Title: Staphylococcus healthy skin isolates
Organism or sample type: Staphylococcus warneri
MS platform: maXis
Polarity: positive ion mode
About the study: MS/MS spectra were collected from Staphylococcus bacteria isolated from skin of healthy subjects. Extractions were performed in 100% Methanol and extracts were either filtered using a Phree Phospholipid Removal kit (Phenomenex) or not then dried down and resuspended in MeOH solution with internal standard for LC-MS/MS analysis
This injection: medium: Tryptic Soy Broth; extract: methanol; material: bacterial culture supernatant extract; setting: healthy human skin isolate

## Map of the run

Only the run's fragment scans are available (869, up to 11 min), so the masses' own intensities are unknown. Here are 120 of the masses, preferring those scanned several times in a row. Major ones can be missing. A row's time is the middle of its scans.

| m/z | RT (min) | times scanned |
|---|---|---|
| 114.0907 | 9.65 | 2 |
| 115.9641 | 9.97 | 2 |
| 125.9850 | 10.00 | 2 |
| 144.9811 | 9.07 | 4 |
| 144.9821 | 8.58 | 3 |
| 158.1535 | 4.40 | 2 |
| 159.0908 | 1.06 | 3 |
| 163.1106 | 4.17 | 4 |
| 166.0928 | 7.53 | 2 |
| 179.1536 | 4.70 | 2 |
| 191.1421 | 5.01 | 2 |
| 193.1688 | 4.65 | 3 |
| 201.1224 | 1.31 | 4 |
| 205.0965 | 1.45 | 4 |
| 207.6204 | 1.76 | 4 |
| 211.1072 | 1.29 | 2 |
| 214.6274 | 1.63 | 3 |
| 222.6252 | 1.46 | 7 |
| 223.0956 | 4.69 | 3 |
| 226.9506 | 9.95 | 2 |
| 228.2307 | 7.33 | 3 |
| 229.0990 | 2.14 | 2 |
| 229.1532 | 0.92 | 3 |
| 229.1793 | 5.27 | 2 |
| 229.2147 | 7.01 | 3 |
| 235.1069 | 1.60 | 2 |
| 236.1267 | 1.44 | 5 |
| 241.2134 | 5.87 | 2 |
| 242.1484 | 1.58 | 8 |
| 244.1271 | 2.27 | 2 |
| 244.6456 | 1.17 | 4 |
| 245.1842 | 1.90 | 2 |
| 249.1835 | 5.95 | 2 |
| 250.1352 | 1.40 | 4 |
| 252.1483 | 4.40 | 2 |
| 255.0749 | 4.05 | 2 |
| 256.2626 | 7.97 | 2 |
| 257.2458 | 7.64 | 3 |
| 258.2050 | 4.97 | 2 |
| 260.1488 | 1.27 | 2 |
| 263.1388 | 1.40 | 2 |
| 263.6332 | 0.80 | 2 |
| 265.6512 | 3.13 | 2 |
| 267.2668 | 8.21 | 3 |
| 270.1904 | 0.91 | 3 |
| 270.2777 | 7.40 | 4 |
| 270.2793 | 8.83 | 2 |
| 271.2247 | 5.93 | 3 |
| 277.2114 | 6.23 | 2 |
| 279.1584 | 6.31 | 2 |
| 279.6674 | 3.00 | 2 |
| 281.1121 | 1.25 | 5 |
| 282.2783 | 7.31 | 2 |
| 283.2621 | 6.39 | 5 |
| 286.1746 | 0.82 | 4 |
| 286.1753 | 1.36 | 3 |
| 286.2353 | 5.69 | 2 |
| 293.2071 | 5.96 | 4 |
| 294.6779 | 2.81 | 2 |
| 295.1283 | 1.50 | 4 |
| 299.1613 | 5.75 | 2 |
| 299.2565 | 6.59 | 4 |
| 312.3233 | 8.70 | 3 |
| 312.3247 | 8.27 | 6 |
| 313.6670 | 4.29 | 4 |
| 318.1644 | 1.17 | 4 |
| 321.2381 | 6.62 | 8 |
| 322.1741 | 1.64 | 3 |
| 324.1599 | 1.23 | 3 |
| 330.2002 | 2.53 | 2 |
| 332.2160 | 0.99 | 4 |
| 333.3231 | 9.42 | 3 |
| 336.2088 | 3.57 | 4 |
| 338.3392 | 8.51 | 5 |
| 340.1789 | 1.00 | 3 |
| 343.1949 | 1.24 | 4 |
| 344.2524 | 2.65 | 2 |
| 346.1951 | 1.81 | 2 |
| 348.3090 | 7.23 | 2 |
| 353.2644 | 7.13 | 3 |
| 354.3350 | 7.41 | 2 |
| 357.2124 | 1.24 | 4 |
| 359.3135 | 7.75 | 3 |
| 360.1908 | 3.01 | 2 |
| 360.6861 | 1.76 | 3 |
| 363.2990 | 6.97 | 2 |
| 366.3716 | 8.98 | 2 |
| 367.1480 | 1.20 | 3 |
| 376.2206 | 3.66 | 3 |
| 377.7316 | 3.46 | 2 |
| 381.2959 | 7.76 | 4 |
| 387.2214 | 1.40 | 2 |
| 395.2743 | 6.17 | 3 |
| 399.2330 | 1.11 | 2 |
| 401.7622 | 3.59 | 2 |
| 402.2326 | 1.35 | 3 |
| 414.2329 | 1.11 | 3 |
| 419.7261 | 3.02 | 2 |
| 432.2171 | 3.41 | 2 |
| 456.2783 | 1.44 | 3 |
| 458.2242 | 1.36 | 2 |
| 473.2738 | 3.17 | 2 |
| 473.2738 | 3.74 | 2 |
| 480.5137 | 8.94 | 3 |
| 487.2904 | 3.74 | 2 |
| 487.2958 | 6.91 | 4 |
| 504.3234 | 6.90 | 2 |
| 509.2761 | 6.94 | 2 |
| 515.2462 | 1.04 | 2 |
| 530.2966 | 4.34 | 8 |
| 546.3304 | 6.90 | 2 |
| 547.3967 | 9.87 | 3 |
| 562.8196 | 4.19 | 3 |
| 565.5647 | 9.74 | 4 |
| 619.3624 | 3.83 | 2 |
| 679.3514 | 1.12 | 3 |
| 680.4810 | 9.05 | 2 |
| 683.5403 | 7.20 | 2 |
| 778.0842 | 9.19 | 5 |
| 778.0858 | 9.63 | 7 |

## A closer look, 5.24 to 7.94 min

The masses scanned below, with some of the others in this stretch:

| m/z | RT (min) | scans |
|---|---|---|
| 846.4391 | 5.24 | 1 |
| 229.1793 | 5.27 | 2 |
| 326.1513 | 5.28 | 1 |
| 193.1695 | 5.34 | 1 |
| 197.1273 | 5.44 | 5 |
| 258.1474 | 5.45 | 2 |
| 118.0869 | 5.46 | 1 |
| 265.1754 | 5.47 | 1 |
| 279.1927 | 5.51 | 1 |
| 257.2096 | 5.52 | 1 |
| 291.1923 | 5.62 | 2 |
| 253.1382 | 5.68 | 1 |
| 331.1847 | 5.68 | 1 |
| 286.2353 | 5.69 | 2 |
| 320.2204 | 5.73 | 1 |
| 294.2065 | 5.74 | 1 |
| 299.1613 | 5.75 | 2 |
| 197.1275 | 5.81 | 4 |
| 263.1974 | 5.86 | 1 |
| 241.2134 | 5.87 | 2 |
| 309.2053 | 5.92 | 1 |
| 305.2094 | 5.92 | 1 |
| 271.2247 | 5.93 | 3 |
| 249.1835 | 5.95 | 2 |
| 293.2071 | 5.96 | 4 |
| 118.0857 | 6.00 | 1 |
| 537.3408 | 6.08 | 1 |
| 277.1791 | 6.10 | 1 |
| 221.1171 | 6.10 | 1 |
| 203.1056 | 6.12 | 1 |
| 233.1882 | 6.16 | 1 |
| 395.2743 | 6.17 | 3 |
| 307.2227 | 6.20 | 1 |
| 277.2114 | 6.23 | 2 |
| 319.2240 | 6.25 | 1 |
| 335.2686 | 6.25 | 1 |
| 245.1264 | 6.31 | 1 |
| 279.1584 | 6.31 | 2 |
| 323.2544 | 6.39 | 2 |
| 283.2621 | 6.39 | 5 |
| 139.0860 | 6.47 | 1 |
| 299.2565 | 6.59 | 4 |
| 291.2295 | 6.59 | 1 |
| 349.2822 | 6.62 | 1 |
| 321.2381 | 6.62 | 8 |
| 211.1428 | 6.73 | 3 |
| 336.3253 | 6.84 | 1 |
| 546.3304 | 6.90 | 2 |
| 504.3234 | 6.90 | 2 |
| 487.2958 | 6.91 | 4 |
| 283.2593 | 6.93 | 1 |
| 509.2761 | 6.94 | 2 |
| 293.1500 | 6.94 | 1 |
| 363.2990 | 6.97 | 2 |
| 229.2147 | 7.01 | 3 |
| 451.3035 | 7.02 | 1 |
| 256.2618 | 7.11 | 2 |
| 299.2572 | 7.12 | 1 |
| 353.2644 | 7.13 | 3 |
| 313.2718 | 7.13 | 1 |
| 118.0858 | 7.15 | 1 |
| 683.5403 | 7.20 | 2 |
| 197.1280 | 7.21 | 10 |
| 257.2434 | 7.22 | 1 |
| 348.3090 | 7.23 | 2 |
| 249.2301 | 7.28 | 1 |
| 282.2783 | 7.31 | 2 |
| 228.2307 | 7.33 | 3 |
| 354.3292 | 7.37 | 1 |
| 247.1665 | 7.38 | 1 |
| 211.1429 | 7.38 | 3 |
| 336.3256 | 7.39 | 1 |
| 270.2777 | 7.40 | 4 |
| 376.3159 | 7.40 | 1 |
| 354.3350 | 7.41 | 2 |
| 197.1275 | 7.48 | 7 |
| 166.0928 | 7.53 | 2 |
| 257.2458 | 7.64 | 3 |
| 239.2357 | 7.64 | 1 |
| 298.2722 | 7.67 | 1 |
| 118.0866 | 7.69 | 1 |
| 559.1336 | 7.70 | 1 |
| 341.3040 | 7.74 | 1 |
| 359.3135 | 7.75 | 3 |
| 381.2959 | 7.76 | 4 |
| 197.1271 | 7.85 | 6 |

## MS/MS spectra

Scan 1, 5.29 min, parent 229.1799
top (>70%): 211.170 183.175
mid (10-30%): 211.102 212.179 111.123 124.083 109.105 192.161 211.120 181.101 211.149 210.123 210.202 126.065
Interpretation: Best ion formula, uncertain: C13H25O3+.

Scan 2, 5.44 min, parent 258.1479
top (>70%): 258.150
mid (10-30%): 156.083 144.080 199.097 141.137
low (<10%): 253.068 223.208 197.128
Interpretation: Best ion formula, uncertain: C16H20NO2+. This scan alone may not settle the call.

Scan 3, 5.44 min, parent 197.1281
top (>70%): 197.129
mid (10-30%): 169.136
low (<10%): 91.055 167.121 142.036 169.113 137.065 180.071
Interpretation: Best ion formula, uncertain: C10H17N2O2+. This scan alone may not settle the call.

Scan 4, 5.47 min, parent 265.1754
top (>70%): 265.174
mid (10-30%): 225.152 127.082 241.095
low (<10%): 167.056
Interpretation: Best ion formula, uncertain: C14H26NaO3+. This ion alone may not settle the call.

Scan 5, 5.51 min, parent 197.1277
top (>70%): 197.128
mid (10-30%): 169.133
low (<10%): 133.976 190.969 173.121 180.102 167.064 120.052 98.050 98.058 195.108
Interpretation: Best ion formula, uncertain: C10H17N2O2+.

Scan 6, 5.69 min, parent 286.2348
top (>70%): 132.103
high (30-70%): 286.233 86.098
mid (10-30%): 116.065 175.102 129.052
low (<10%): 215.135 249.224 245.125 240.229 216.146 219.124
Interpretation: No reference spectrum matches. Ranked ion formulas (unconfirmed): C16H32NO3+, score 0.56. Top candidate: [M+H]+ of C16H31NO3. If C16H32NO3+: fragments: 240.229 C15H30NO+, 132.103 C6H14NO2+, 86.098 C5H12N+.

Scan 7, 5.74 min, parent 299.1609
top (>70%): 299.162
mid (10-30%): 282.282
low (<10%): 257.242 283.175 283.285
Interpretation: Composition C17H24NaO3+; not identified further. This ion alone may not settle the call.

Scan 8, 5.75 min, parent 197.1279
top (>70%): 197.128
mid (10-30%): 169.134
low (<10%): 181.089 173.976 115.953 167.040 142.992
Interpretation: Best ion formula, uncertain: C10H17N2O2+.
Annotated peaks:
169.134 = C9H17N2O+ (CO lost)
197.128 = C10H17N2O2+ precursor

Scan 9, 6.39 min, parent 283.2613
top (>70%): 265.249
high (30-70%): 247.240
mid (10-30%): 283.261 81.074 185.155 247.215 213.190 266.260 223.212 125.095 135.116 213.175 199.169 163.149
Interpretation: Composition C18H35O2+; not identified further.

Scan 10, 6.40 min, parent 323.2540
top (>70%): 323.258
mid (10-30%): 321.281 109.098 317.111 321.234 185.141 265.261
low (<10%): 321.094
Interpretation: Best ion formula, uncertain: C20H35O3+. This scan alone may not settle the call.

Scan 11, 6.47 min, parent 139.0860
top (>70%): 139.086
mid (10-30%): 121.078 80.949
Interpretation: Best ion formula, uncertain: C7H11N2O+. This scan alone may not settle the call.

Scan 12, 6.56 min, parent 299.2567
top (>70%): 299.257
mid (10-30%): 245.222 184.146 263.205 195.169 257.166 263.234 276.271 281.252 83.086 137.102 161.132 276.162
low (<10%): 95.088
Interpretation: Best ion formula, uncertain: C18H35O3+.

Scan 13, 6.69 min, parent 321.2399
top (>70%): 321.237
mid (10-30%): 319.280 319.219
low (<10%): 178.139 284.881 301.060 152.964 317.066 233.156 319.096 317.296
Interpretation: Best ion formula, uncertain: C18H34NaO3+. This ion alone may not settle the call.

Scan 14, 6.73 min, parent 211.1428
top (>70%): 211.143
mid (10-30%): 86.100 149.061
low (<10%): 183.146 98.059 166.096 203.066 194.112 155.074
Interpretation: Best ion formula, uncertain: C11H19N2O2+.

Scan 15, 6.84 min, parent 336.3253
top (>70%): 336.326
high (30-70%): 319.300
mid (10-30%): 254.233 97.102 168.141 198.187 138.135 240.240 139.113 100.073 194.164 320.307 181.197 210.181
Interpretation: Best ion formula, uncertain: C22H42NO+. This scan alone may not settle the call.

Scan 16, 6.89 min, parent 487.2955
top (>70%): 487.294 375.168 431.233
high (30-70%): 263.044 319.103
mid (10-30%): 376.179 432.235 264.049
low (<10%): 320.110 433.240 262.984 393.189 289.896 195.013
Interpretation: Best ion formula, uncertain: C29H44O4P+. This scan alone may not settle the call.
Annotated peaks:
263.044 = C13H12O4P+
375.168 = C21H28O4P+
431.233 = C25H36O4P+ (C4H8 lost)
487.294 = C29H44O4P+ precursor
Possible structures for C29H43O4P [M+H]+ (probability):
24% CC(C)(C)c1cc2c(c(C(C)(C)C)c1)OP(=O)(O)Oc1c(cc(C(C)(C)C)cc1C(C)(C)C)C2
76% something else

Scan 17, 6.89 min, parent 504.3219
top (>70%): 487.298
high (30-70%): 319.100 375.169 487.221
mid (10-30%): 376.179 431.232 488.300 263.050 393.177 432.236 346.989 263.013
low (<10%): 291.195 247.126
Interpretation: Best ion formula, uncertain: C29H47NO4P+. This ion alone may not settle the call.
Annotated peaks:
375.169 = C21H28O4P+
431.232 = C25H36O4P+ (C4H11N lost)
487.298 = C29H44O4P+ (NH3 lost)

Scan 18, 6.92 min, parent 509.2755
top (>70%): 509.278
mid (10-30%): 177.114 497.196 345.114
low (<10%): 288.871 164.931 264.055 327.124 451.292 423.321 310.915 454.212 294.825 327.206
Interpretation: Best ion formula, uncertain: C29H43NaO4P+. This ion alone may not settle the call.

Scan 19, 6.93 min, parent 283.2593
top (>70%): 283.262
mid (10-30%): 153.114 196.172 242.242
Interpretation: Best ion formula, uncertain: C18H35O2+. This scan alone may not settle the call.

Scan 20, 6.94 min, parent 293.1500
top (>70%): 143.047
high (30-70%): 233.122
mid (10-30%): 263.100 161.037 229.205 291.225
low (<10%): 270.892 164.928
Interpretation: Ion C18H22NaO2+, likely [M+Na]+ of C18H22O2; structure open. This ion alone may not settle the call.

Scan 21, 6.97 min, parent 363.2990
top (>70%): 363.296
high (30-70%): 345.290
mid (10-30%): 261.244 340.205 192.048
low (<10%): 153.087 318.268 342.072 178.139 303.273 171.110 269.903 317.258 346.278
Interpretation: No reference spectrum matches. Ranked ion formulas (unconfirmed): C22H39N2O2+, score 0.68. Top candidate: [M+H]+ of C22H38N2O2. If C22H39N2O2+: assigned ions: 345.290 C22H37N2O+, 317.258 C20H33N2O+. Losses from the precursor: H2O to 345.290, C2H6O to 317.258.

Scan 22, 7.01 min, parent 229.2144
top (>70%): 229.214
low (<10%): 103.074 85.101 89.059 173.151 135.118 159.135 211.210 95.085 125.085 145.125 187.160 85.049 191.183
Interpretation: Best ion formula, uncertain: C14H29O2+.

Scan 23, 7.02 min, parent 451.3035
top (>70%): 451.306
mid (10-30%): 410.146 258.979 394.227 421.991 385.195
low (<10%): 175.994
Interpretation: Best ion formula, uncertain: C24H44NaO6+. This ion alone may not settle the call.

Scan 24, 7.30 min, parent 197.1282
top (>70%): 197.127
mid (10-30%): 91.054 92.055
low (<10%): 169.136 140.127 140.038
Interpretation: Best ion formula, uncertain: C10H17N2O2+.

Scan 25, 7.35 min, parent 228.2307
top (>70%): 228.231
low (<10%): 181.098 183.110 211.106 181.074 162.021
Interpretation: Best ion formula, uncertain: C14H30NO+. This scan alone may not settle the call.

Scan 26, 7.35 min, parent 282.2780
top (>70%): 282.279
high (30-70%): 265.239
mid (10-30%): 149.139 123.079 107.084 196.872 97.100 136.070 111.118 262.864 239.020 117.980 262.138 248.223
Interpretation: Best ion formula, uncertain: C18H36NO+.

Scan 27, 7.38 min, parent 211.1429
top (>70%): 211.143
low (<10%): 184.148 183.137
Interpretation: Best ion formula, uncertain: C11H19N2O2+. This scan alone may not settle the call.

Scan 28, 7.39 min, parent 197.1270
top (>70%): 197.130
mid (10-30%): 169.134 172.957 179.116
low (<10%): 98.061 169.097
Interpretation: Ion C10H17N2O2+, likely [M+H]+ of C10H16N2O2; structure open.
Annotated peaks:
98.061 = C5H8NO+ (C5H9NO lost)
169.097 = C8H13N2O2+ (C2H4 lost)
169.134 = C9H17N2O+ (CO lost)
179.116 = C10H15N2O+ (H2O lost)
197.130 = C10H17N2O2+ precursor
Possible structures for C10H16N2O2 [M+H]+ (probability):
14% 7-propan-2-yl-5,8-diazaspiro[3.5]nonane-6,9-dione, CC(C)C1NC(=O)C2(CCC2)NC1=O
5% CC12CNCC(C)(CN(C=O)C1)C2=O
81% something else

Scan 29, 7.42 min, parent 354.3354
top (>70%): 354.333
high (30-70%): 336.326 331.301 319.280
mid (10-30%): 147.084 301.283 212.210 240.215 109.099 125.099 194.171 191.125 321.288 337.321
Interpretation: Best ion formula, uncertain: C22H44NO2+. Much of the strong signal is not assigned to this ion.

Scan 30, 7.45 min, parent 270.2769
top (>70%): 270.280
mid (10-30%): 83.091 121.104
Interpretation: Best ion formula, uncertain: C17H36NO+. This scan alone may not settle the call.

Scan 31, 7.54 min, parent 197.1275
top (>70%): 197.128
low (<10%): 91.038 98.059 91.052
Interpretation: Best ion formula, uncertain: C10H17N2O2+. This scan alone may not settle the call.

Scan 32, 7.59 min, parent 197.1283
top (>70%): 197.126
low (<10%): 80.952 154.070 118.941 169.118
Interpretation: Best ion formula, uncertain: C10H17N2O2+. This scan alone may not settle the call.

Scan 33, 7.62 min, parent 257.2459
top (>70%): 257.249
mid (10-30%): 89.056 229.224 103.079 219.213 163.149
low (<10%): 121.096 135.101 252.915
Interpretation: Composition C16H33O2+; not identified further. This scan alone may not settle the call.

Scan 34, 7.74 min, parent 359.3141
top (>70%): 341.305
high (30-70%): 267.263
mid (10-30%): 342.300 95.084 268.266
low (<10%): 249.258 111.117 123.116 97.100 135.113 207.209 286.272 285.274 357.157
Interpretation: Tentatively the lipid MG 18:0 (C21H42O4, [M+H]+). This scan alone may not settle the call.
Annotated peaks:
95.084 = C7H11+
97.100 = C7H13+
111.117 = C8H15+
123.116 = C9H15+
249.258 = C18H33+
341.305 = C21H41O3+ (H2O lost)

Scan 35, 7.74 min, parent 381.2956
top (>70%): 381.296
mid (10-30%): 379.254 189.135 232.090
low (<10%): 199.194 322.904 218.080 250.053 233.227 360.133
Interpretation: Elutes with scan 34, and together they fit one molecule, C21H42O4, as [M+H]+ there and [M+Na]+ here. So this ion is probably C21H42NaO4+.

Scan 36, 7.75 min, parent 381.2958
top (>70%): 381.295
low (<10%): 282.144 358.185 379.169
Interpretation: Appears at about the same time as scan 34, and the two masses fit one molecule, C21H42O4, as [M+H]+ there and [M+Na]+ here. That would make the ion C21H42NaO4+.

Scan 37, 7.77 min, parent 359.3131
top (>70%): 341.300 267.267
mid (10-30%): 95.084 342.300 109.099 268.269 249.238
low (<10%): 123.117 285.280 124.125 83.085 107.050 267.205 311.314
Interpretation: Composition C21H43O4+; not identified further.

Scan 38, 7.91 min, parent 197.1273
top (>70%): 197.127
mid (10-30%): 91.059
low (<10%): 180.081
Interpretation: Composition C10H17N2O2+; not identified further. This scan alone may not settle the call.

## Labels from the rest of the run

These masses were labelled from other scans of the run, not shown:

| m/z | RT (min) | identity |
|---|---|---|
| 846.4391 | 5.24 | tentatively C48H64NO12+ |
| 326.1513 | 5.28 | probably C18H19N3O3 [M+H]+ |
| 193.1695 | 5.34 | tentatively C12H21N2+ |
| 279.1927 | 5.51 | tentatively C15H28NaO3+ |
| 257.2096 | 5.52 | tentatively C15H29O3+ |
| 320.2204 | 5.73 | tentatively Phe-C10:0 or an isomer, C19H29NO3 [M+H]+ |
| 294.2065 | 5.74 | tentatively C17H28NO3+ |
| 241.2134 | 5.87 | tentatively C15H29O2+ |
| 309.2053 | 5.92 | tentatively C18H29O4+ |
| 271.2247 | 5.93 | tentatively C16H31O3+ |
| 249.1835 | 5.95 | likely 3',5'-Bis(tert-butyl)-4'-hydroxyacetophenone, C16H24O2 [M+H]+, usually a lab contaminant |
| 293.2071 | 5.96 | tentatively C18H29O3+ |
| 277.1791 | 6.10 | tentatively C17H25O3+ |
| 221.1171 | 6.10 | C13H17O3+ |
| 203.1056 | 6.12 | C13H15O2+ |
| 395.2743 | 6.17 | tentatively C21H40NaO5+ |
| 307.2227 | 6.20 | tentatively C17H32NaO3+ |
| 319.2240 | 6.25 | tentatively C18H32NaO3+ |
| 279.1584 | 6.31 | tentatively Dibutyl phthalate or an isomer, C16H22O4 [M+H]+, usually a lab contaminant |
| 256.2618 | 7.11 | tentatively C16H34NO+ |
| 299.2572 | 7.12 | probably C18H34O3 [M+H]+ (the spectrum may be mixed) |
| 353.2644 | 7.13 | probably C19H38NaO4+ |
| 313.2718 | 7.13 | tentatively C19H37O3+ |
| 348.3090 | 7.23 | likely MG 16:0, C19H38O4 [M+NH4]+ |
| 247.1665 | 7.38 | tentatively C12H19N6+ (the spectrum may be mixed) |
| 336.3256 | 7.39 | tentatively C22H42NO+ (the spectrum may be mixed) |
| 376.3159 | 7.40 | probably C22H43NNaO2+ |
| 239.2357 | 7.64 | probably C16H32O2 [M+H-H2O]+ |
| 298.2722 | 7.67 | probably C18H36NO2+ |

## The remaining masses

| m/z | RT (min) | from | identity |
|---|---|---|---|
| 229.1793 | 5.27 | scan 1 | tentatively C13H25O3+ |
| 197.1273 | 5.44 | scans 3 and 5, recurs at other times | tentatively C10H17N2O2+ (perhaps background, or a peak's tail) |
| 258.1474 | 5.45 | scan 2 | tentatively C16H20NO2+ |
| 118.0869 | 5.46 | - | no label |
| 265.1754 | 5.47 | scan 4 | tentatively C14H26NaO3+ |
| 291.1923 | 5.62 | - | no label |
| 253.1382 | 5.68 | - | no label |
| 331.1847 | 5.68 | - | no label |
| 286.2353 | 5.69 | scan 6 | no label |
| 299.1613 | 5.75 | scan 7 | probably C17H24NaO3+ |
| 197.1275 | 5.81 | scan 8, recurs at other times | tentatively C10H17N2O2+ (perhaps background, or a peak's tail) |
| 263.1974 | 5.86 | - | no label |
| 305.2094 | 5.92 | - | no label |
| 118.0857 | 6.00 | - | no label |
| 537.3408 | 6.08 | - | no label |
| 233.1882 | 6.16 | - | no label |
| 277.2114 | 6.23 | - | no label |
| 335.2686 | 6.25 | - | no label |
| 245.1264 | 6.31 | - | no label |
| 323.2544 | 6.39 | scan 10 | tentatively C20H35O3+ |
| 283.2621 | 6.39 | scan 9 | probably C18H35O2+ |
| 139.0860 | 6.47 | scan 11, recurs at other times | tentatively C7H11N2O+ (perhaps background, or a peak's tail) |
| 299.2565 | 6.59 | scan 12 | tentatively C18H35O3+ |
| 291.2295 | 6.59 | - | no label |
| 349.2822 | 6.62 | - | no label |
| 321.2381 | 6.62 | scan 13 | tentatively C18H34NaO3+ |
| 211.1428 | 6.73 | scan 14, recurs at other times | tentatively C11H19N2O2+ (perhaps background, or a peak's tail) |
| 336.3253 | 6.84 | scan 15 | tentatively C22H42NO+ |
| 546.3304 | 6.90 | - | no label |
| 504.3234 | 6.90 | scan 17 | tentatively C29H47NO4P+ |
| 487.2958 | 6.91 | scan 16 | tentatively C29H44O4P+ |
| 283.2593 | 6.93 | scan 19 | tentatively C18H35O2+ |
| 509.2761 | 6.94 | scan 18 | tentatively C29H43NaO4P+ |
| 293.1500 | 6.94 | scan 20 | probably C18H22O2 [M+Na]+ |
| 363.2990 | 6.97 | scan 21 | no label |
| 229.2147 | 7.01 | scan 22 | tentatively C14H29O2+ |
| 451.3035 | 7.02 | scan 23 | tentatively C24H44NaO6+ |
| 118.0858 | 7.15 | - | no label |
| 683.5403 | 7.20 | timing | probably [2M+Na]+ of the molecule that gives 348.3090 (likely MG 16:0) |
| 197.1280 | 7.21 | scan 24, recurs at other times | tentatively C10H17N2O2+ (perhaps background, or a peak's tail) |
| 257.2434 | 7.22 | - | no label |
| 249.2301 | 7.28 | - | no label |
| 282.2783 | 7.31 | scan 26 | tentatively C18H36NO+ |
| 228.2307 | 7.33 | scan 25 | tentatively C14H30NO+ |
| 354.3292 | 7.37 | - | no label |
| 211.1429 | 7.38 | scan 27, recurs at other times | tentatively C11H19N2O2+ (perhaps background, or a peak's tail) |
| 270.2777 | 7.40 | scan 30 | tentatively C17H36NO+ |
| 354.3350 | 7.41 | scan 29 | tentatively C22H44NO2+ (the spectrum may be mixed) |
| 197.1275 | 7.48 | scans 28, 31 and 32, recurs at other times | probably C10H16N2O2 [M+H]+ (perhaps background, or a peak's tail) |
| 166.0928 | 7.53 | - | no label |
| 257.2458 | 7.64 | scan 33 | probably C16H33O2+ |
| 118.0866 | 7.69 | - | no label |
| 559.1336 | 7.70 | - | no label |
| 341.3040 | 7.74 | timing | probably [M+H-H2O]+ of the molecule that gives 359.3135 (tentatively MG 18:0) |
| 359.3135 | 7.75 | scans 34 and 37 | tentatively MG 18:0, C21H42O4 [M+H]+ |
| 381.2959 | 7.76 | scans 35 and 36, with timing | probably [M+Na]+ of the molecule that gives 359.3135 (tentatively MG 18:0) |
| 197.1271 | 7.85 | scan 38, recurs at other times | probably C10H17N2O2+ (perhaps background, or a peak's tail) |

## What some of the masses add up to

- At 7.23 min, 2 masses probably come from one molecule, likely MG 16:0 (C19H38O4): 348.3090 [M+NH4]+ and 683.5403 [2M+Na]+.
- At 7.75 min, 3 masses probably come from one molecule, tentatively MG 18:0 (C21H42O4): 359.3135 [M+H]+, 381.2959 [M+Na]+ and 341.3040 [M+H-H2O]+.